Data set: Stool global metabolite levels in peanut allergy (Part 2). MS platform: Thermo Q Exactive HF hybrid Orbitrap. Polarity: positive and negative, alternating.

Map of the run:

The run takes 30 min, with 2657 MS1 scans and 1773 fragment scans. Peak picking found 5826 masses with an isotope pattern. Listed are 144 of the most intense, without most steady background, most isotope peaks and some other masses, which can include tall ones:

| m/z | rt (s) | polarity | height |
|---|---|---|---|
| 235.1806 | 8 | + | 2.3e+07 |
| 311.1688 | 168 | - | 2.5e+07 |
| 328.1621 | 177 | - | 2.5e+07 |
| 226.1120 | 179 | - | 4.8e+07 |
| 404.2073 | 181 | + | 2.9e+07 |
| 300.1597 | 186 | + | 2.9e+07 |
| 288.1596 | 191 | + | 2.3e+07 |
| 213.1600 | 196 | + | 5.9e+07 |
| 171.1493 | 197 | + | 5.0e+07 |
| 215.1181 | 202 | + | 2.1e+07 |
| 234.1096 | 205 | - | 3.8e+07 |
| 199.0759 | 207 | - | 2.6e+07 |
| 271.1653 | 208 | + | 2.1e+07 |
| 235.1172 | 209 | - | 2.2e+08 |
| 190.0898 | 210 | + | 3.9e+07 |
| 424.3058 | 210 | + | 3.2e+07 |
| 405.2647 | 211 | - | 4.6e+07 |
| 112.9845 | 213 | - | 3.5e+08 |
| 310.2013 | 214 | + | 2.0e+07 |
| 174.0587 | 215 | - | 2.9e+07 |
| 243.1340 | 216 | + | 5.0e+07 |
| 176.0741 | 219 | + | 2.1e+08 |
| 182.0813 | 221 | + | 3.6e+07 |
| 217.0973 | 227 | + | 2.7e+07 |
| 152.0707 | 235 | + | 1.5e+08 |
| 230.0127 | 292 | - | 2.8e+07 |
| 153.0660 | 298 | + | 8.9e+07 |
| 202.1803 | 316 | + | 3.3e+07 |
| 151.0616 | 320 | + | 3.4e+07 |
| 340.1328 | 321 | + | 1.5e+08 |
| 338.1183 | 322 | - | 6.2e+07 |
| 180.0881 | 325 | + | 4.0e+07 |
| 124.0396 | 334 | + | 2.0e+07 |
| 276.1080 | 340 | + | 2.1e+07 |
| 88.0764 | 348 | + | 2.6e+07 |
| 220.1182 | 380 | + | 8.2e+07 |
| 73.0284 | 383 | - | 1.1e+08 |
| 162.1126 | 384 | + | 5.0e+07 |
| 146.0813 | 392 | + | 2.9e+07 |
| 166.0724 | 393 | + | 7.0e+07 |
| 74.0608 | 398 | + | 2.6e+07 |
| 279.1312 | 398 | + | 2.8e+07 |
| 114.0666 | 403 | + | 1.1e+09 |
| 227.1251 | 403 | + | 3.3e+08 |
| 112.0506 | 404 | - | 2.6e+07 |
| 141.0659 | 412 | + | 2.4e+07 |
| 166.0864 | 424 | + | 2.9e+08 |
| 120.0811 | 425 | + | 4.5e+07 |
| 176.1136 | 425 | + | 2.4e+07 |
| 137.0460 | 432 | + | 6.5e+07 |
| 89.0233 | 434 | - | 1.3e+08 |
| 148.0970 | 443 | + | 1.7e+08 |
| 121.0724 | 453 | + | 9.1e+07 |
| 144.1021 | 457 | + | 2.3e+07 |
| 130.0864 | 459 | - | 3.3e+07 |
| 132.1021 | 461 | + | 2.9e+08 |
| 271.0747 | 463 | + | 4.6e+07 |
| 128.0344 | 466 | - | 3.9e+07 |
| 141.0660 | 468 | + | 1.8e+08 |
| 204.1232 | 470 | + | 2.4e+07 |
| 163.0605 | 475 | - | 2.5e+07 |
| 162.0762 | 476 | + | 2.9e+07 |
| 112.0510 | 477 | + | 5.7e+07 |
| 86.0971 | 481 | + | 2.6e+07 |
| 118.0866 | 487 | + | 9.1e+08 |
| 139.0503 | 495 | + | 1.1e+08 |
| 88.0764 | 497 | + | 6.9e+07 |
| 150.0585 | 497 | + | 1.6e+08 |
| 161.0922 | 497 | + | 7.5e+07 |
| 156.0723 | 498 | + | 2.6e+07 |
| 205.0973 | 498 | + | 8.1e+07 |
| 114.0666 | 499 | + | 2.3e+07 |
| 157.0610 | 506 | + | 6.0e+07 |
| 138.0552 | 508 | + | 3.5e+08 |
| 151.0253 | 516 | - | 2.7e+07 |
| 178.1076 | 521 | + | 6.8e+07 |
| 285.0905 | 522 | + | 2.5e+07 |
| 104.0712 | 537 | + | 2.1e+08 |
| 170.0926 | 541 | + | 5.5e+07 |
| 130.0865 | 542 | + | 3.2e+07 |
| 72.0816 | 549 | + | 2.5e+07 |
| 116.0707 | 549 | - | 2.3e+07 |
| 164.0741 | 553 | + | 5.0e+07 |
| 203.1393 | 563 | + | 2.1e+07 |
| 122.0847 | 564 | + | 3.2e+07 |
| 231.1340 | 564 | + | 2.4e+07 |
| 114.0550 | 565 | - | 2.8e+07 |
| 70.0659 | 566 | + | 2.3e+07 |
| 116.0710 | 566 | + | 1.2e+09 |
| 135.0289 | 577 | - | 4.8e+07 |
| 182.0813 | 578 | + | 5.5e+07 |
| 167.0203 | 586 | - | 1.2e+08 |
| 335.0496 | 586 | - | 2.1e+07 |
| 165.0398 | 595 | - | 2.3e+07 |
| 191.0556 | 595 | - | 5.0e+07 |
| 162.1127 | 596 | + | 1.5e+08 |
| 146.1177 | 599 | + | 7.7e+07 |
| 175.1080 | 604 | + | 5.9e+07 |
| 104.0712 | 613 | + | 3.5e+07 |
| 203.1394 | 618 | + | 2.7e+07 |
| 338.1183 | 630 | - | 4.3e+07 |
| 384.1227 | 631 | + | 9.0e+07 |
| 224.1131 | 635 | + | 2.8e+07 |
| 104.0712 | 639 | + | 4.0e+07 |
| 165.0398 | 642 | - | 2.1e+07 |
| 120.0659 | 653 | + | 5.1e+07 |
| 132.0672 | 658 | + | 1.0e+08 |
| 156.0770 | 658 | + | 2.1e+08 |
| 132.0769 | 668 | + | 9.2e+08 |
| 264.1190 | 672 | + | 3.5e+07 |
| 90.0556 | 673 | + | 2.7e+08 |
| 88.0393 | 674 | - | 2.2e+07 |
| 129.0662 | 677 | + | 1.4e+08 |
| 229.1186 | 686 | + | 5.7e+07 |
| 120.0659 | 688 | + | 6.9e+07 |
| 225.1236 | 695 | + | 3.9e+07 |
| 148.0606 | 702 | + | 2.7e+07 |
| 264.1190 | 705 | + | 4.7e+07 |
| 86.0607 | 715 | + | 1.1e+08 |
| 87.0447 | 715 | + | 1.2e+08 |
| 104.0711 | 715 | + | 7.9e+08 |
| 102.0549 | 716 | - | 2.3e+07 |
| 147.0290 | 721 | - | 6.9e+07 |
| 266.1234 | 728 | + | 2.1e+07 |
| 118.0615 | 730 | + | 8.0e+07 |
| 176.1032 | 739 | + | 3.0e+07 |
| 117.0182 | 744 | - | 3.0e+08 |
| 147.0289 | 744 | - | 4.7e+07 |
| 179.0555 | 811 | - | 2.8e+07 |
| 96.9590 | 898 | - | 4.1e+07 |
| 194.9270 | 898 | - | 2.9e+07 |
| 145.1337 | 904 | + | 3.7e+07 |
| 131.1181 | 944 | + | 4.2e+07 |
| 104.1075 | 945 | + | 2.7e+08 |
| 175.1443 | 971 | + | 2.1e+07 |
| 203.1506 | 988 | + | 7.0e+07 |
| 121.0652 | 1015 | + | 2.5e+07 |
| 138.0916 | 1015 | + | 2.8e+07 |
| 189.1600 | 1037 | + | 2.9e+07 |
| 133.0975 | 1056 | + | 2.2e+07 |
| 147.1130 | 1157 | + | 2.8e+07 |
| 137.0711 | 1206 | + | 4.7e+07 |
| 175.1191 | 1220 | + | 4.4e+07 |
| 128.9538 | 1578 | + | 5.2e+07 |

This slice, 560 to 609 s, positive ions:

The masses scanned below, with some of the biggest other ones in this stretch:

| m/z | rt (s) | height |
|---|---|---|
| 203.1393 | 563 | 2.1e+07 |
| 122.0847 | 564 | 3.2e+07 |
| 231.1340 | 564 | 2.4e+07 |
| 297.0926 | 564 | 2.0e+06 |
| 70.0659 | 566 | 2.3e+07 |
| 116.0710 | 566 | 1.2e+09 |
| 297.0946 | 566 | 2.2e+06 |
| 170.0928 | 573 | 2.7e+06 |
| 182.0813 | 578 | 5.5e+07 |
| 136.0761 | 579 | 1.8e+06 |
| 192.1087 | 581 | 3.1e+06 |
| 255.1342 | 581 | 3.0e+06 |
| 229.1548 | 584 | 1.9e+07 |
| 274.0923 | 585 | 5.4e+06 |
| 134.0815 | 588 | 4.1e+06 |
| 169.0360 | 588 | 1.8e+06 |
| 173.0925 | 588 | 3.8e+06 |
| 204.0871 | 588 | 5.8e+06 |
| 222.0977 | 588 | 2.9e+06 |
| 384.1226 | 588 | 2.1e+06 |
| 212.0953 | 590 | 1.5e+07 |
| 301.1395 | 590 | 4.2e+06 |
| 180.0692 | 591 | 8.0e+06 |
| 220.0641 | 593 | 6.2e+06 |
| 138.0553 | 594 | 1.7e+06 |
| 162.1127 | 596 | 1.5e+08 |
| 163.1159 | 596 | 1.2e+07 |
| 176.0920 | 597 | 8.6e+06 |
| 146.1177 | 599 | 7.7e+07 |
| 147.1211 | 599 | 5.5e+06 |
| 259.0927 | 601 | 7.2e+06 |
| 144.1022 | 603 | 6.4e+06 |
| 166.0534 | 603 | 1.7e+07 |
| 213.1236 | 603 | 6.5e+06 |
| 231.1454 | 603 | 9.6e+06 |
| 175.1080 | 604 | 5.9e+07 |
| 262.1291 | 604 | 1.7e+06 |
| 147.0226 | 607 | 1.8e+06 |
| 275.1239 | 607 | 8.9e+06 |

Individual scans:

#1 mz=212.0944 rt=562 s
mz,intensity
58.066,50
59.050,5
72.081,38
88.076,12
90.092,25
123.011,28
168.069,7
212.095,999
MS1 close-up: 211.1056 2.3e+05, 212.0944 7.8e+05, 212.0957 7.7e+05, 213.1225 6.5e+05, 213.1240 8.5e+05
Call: Ion formula C7H18NO4S+; adduct and structure open. Confidence 1.00.
Fragment ions:
- 58.066 C3H8N+
- 59.050 C3H7O+
- 72.081 C4H10N+
- 88.076 C4H10NO+
- 90.092 C4H12NO+
- 123.011 C3H7O3S+
- 168.069 C5H14NO3S+
- 212.095 precursor

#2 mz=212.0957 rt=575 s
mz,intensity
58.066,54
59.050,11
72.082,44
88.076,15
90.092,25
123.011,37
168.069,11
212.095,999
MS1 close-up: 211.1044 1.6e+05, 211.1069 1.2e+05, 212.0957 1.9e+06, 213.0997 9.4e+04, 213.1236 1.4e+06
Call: Ion formula C7H18NO4S+; adduct and structure open. Confidence 1.00. Likely class: Organic sulfonic acids and derivatives.
Fragment ions:
- 58.066 C3H8N+
- 59.050 C3H7O+
- 72.082 C4H10N+
- 88.076 C4H10NO+
- 90.092 C4H12NO+
- 123.011 C3H7O3S+
- 168.069 C5H14NO3S+
- 212.095 precursor

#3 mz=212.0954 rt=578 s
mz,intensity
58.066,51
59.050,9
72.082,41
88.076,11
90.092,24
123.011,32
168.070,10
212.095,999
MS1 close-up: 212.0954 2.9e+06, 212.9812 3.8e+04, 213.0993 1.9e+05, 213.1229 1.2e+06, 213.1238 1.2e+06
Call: Ion formula C7H18NO4S+; adduct and structure open. Confidence 1.00.
Fragment ions:
- 58.066 C3H8N+
- 59.050 C3H7O+
- 72.082 C4H10N+
- 88.076 C4H10NO+
- 90.092 C4H12NO+
- 123.011 C3H7O3S+
- 168.070 C5H14NO3S+
- 212.095 precursor

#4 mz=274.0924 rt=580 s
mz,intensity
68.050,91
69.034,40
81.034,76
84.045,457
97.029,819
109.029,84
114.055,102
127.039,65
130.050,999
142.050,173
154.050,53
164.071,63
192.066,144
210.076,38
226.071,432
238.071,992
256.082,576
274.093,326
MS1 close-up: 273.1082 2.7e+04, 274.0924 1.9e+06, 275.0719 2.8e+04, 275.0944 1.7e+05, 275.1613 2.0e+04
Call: Ion formula C11H16NO7+; adduct and structure open. Confidence 0.99.
Possible structures for C11H17NO8 [M+H-H2O]+ (probability):
- N-Fructosyl pyroglutamate, O=C(O)C1CCC(=O)N1CC1(O)OC(CO)C(O)C1O, p=0.12
- O=C(O)C1CCC(=O)N1CC1(O)OCC(O)C(O)C1O, p=0.07
- O=C(CN1C(=O)CCC1C(=O)O)C(O)C(O)C(O)CO, p=0.04
- something else, p=0.77
Fragment ions:
- 68.050 C4H6N+
- 81.034 C5H5O+
- 84.045 C4H6NO+
- 97.029 C5H5O2+
- 109.029 C6H5O2+
- 114.055 C5H8NO2+
- 127.039 C6H7O3+
- 130.050 C5H8NO3+
- 142.050 C6H8NO3+
- 154.050 C7H8NO3+
- 164.071 C9H10NO2+
- 192.066 C10H10NO3+
- 226.071 C10H12NO5+
- 238.071 C11H12NO5+
- 256.082 C11H14NO6+
- 274.093 precursor

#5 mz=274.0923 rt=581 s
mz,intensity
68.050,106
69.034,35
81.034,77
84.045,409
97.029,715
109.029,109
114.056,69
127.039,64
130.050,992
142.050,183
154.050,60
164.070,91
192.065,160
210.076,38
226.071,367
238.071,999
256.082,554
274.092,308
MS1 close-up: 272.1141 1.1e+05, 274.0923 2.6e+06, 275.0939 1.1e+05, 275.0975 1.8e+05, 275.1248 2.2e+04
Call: Ion formula C11H16NO7+; adduct and structure open. Confidence 0.99. Likely class: Carboxylic acids and derivatives.
Possible structures for C11H17NO8 [M+H-H2O]+ (probability):
- N-Fructosyl pyroglutamate, O=C(O)C1CCC(=O)N1CC1(O)OC(CO)C(O)C1O, p=0.12
- O=C(O)C1CCC(=O)N1CC1(O)OCC(O)C(O)C1O, p=0.07
- O=C(CN1C(=O)CCC1C(=O)O)C(O)C(O)C(O)CO, p=0.04
- something else, p=0.77
Fragment ions:
- 68.050 C4H6N+
- 81.034 C5H5O+
- 84.045 C4H6NO+
- 97.029 C5H5O2+
- 109.029 C6H5O2+
- 114.056 C5H8NO2+
- 127.039 C6H7O3+
- 130.050 C5H8NO3+
- 142.050 C6H8NO3+
- 154.050 C7H8NO3+
- 164.070 C9H10NO2+
- 192.065 C10H10NO3+
- 226.071 C10H12NO5+
- 238.071 C11H12NO5+
- 256.082 C11H14NO6+
- 274.092 precursor

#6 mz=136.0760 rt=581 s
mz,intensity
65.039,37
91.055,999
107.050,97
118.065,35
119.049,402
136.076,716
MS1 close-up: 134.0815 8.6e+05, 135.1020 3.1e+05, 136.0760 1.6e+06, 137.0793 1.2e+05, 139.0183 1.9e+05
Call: Ion formula C8H10NO+; adduct and structure open. Confidence 1.00.
Fragment ions:
- 91.055 C7H7+
- 107.050 C7H7O+
- 119.049 C8H7O+
- 136.076 precursor

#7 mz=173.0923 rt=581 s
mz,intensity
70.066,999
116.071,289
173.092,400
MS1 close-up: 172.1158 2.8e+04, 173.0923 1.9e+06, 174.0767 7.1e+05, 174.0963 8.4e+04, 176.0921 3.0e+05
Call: Glycyl-L-proline, NCC(=O)N1CCCC1C(=O)O or a close isomer (C7H12N2O3, [M+H]+). Confidence 0.95.
Fragment ions:
- 70.066 C4H8N+
- 116.071 C5H10NO2+
- 173.092 precursor

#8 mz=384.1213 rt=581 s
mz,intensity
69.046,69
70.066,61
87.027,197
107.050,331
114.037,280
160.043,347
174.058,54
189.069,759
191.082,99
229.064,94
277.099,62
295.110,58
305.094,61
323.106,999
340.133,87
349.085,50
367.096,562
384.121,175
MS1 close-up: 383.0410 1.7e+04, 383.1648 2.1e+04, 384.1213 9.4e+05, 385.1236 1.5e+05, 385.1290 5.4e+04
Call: Tentatively amoxicilloic acid, CC1(C)SC(C(NC(=O)C(N)c2ccc(O)cc2)C(=O)O)NC1C(=O)O or a related isomer (C16H21N3O6S, [M+H]+). Confidence 0.51. Likely class: Carboxylic acids and derivatives.
Possible structures for C16H21N3O6S [M+H]+ (probability):
- amoxicilloic acid, CC1(C)SC(C(NC(=O)C(N)c2ccc(O)cc2)C(=O)O)NC1C(=O)O, p=0.37
- CC(C)(S)C(N=CC(NC(=O)C(N)c1ccc(O)cc1)C(=O)O)C(=O)O, p=0.04
- something else, p=0.59
Fragment ions:
- 69.046 C3H5N2+
- 70.066 C4H8N+
- 87.027 C4H7S+
- 107.050 C7H7O+
- 114.037 C5H8NS+
- 160.043 C6H10NO2S+
- 174.058 C7H12NO2S+
- 191.082 C10H11N2O2+
- 229.064 C9H13N2O3S+
- 277.099 C14H17N2O2S+
- 295.110 C14H19N2O3S+
- 305.094 C15H17N2O3S+
- 323.106 C15H19N2O4S+
- 340.133 C15H22N3O4S+
- 349.085 C16H17N2O5S+
- 367.096 C16H19N2O6S+
- 384.121 precursor

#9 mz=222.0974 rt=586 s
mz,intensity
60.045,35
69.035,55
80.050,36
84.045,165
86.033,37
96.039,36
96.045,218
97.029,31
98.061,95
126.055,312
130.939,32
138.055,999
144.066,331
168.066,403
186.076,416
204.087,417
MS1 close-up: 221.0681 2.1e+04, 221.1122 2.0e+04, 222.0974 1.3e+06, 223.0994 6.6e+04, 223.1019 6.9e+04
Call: [M+H]+ of C8H15NO6; probably N-acetylglucosamine, CC(=O)NC1C(O)OC(CO)C(O)C1O or a near isomer. Confidence 0.75.
Fragment ions:
- 69.035 C4H5O+
- 84.045 C4H6NO+
- 96.045 C5H6NO+
- 98.061 C5H8NO+
- 126.055 C6H8NO2+
- 138.055 C7H8NO2+
- 144.066 C6H10NO3+
- 168.066 C8H10NO3+
- 186.076 C8H12NO4+
- 204.087 C8H14NO5+

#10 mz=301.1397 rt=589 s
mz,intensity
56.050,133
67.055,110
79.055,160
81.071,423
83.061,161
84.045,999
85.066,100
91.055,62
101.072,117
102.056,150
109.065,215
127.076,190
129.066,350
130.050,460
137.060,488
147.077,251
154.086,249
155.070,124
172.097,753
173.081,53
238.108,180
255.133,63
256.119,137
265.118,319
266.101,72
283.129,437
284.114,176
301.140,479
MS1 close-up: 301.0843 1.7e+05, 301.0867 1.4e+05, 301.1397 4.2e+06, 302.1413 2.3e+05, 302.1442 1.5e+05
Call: Likely formula C13H20N2O6 ([M+H]+, ion C13H21N2O6+). Confidence 0.87.
Fragment ions:
- 56.050 C3H6N+
- 67.055 C5H7+
- 79.055 C6H7+
- 81.071 C6H9+
- 83.061 C4H7N2+
- 84.045 C4H6NO+
- 85.066 C5H9O+
- 91.055 C7H7+
- 101.072 C4H9N2O+
- 102.056 C4H8NO2+
- 109.065 C7H9O+
- 127.076 C7H11O2+
- 129.066 C5H9N2O2+
- 130.050 C5H8NO3+
- 137.060 C8H9O2+
- 147.077 C5H11N2O3+
- 154.086 C8H12NO2+
- 155.070 C8H11O3+
- 172.097 C8H14NO3+
- 173.081 C8H13O4+
- 238.108 C12H16NO4+
- 255.133 C12H19N2O4+
- 256.119 C12H18NO5+
- 265.118 C13H17N2O4+
- 266.101 C13H16NO5+
- 283.129 C13H19N2O5+
- 284.114 C13H18NO6+
- 301.140 precursor

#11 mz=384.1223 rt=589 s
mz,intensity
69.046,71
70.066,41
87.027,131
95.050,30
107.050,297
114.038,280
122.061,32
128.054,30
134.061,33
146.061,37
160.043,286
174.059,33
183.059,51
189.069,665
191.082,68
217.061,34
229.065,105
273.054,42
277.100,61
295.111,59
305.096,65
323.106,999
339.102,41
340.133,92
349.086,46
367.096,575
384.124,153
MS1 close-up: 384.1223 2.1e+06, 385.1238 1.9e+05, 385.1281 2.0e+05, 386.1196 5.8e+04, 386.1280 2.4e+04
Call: Tentatively amoxicilloic acid, CC1(C)SC(C(NC(=O)C(N)c2ccc(O)cc2)C(=O)O)NC1C(=O)O or a related isomer (C16H21N3O6S, [M+H]+). Confidence 0.51. Likely class: Carboxylic acids and derivatives.
Possible structures for C16H21N3O6S [M+H]+ (probability):
- amoxicilloic acid, CC1(C)SC(C(NC(=O)C(N)c2ccc(O)cc2)C(=O)O)NC1C(=O)O, p=0.37
- CC(C)(S)C(N=CC(NC(=O)C(N)c1ccc(O)cc1)C(=O)O)C(=O)O, p=0.04
- something else, p=0.59
Fragment ions:
- 69.046 C3H5N2+
- 70.066 C4H8N+
- 87.027 C4H7S+
- 107.050 C7H7O+
- 114.038 C5H8NS+
- 160.043 C6H10NO2S+
- 183.059 C8H11N2OS+
- 191.082 C10H11N2O2+
- 229.065 C9H13N2O3S+
- 273.054 C10H13N2O5S+
- 277.100 C14H17N2O2S+
- 295.111 C14H19N2O3S+
- 305.096 C15H17N2O3S+
- 323.106 C15H19N2O4S+
- 339.102 C15H19N2O5S+
- 340.133 C15H22N3O4S+
- 349.086 C16H17N2O5S+
- 367.096 C16H19N2O6S+
- 384.124 precursor

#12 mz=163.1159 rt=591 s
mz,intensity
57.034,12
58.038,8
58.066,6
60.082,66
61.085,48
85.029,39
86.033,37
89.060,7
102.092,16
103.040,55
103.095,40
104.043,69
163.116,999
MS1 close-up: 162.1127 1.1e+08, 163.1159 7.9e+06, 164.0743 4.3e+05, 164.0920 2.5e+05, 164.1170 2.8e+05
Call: Ion formula C7H16NO3+; adduct and structure open. The selected precursor is its M+1 isotope peak.

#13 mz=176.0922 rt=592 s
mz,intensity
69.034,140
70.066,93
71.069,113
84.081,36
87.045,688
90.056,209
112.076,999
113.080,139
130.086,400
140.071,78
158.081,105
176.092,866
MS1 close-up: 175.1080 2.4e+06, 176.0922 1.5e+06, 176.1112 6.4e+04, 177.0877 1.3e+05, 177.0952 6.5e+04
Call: Level 2: C7H13NO4 | [M+H]+ | CC(NCCCC(=O)O)C(=O)O.
Fragment ions:
- 69.034 C4H5O+
- 84.081 C5H10N+
- 87.045 C4H7O2+ from *CCCC(=O)O
- 90.056 C3H8NO2+
- 112.076 C6H10NO+
- 130.086 C6H12NO2+
- 140.071 C7H10NO2+
- 158.081 C7H12NO3+
- 176.092 precursor

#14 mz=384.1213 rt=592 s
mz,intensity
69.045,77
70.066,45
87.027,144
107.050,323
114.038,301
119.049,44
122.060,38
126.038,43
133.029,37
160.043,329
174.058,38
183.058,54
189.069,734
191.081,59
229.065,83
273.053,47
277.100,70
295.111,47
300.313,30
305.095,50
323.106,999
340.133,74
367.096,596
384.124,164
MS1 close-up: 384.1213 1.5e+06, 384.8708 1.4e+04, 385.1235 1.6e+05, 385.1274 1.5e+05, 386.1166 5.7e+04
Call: Tentatively amoxicilloic acid, CC1(C)SC(C(NC(=O)C(N)c2ccc(O)cc2)C(=O)O)NC1C(=O)O or a related isomer (C16H21N3O6S, [M+H]+). Confidence 0.51. Likely class: Carboxylic acids and derivatives.
Possible structures for C16H21N3O6S [M+H]+ (probability):
- amoxicilloic acid, CC1(C)SC(C(NC(=O)C(N)c2ccc(O)cc2)C(=O)O)NC1C(=O)O, p=0.37
- CC(C)(S)C(N=CC(NC(=O)C(N)c1ccc(O)cc1)C(=O)O)C(=O)O, p=0.04
- something else, p=0.59
Fragment ions:
- 69.045 C3H5N2+
- 70.066 C4H8N+
- 87.027 C4H7S+
- 107.050 C7H7O+
- 114.038 C5H8NS+
- 119.049 C8H7O+
- 126.038 C6H8NS+
- 160.043 C6H10NO2S+
- 183.058 C8H11N2OS+
- 191.081 C10H11N2O2+
- 229.065 C9H13N2O3S+
- 277.100 C14H17N2O2S+
- 295.111 C14H19N2O3S+
- 305.095 C15H17N2O3S+
- 323.106 C15H19N2O4S+
- 340.133 C15H22N3O4S+
- 367.096 C16H19N2O6S+
- 384.124 precursor

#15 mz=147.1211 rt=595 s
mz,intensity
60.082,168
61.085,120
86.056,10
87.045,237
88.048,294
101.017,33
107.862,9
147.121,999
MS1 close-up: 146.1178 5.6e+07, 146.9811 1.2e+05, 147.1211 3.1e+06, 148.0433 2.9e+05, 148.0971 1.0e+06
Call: Ion formula C7H16NO2+; adduct and structure open. The selected precursor is its M+1 isotope peak.

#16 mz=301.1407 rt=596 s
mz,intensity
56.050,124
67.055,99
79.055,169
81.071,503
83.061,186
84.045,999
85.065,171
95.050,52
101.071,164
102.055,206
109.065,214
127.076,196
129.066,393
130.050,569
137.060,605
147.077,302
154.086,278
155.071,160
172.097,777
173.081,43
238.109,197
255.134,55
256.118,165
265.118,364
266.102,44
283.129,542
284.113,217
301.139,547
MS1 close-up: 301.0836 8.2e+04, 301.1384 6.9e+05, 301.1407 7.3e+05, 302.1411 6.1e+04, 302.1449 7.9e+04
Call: Likely formula C13H20N2O6 ([M+H]+, ion C13H21N2O6+). Confidence 0.87. The spectrum may be mixed.
Fragment ions:
- 56.050 C3H6N+
- 67.055 C5H7+
- 79.055 C6H7+
- 81.071 C6H9+
- 83.061 C4H7N2+
- 84.045 C4H6NO+
- 85.065 C5H9O+
- 95.050 C6H7O+
- 101.071 C4H9N2O+
- 102.055 C4H8NO2+
- 109.065 C7H9O+
- 127.076 C7H11O2+
- 129.066 C5H9N2O2+
- 130.050 C5H8NO3+
- 137.060 C8H9O2+
- 147.077 C5H11N2O3+
- 154.086 C8H12NO2+
- 155.071 C8H11O3+
- 172.097 C8H14NO3+
- 173.081 C8H13O4+
- 238.109 C12H16NO4+
- 255.134 C12H19N2O4+
- 256.118 C12H18NO5+
- 265.118 C13H17N2O4+
- 266.102 C13H16NO5+
- 283.129 C13H19N2O5+
- 284.113 C13H18NO6+
- 301.139 precursor

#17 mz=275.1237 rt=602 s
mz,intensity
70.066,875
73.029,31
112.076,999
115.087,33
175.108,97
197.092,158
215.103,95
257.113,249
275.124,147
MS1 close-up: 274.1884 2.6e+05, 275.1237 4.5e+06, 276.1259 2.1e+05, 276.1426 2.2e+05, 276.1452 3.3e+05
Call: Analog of 2,5-Bis(acetylamino)pentanoic acid (CC(=O)NCCCC(NC(C)=O)C(=O)O); mass difference +58.0055, +C2H2O2. Likely C11H18N2O6, observed as [M+H]+. The link is tentative.
Fragment ions:
- 70.066 C4H8N+
- 112.076 C6H10NO+
- 115.087 C5H11N2O+
- 175.108 C7H15N2O3+
- 197.092 C9H13N2O3+
- 215.103 C9H15N2O4+
- 257.113 C11H17N2O5+
- 275.124 precursor

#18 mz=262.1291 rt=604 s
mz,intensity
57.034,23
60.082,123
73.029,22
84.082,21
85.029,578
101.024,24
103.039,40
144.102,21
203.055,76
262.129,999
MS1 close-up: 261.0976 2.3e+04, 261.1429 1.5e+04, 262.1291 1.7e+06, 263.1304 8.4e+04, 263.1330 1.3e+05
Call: Lipid CAR 4:1;O2 (C11H19NO6, [M+H]+), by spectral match.
Fragment ions:
- 57.034 C3H5O+
- 60.082 C3H10N+
- 73.029 C3H5O2+
- 85.029 C4H5O2+
- 101.024 C4H5O3+
- 103.039 C4H7O3+
- 144.102 C7H14NO2+
- 203.055 C8H11O6+
- 262.129 precursor

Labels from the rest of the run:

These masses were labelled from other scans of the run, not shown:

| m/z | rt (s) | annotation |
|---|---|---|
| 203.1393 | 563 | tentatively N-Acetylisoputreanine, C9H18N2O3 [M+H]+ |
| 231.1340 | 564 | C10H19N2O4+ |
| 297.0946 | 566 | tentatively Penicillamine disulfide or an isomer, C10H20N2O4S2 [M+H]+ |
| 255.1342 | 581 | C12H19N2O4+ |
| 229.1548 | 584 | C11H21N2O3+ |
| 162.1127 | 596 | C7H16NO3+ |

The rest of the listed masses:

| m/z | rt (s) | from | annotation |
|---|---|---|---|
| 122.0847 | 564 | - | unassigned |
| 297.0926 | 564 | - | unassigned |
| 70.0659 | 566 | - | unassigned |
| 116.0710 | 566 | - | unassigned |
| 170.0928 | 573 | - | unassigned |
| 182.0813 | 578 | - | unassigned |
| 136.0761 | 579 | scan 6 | C8H10NO+ |
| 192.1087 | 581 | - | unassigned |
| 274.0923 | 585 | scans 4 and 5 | C11H16NO7+ |
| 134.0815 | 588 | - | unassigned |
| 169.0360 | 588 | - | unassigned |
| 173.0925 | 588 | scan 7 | Glycyl-L-proline or an isomer, C7H12N2O3 [M+H]+ |
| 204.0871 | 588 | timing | probably [M+H-H2O]+ of the molecule that gives 222.0977 (likely N-acetylglucosamine or an isomer) |
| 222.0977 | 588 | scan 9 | likely N-acetylglucosamine or an isomer, C8H15NO6 [M+H]+ |
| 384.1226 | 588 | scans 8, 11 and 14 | tentatively amoxicilloic acid or an isomer, C16H21N3O6S [M+H]+ |
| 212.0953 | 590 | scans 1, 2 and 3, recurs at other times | C7H18NO4S+ (perhaps background, or a peak's tail) |
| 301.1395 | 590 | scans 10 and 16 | probably C13H20N2O6 [M+H]+ |
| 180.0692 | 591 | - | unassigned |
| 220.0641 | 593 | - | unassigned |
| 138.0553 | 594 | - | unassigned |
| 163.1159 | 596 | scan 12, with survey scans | probably an isotope peak of 162.1127 |
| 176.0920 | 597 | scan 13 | putatively CC(NCCCC(=O)O)C(=O)O, C7H13NO4 [M+H]+ |
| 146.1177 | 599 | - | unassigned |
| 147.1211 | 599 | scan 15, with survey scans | probably an isotope peak of 146.1177 |
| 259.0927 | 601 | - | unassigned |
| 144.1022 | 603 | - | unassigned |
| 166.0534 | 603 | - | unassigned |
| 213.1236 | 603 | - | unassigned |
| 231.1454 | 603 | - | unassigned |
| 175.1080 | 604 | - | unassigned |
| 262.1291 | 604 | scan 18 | putatively CAR 4:1;O2, C11H19NO6 [M+H]+ |
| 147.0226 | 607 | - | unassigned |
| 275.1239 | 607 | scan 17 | probably C11H18N2O6 [M+H]+ |

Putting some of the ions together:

- At 588 s, 2 masses probably come from one molecule, likely N-acetylglucosamine or an isomer (C8H15NO6): 222.0977 [M+H]+ and 204.0871 [M+H-H2O]+.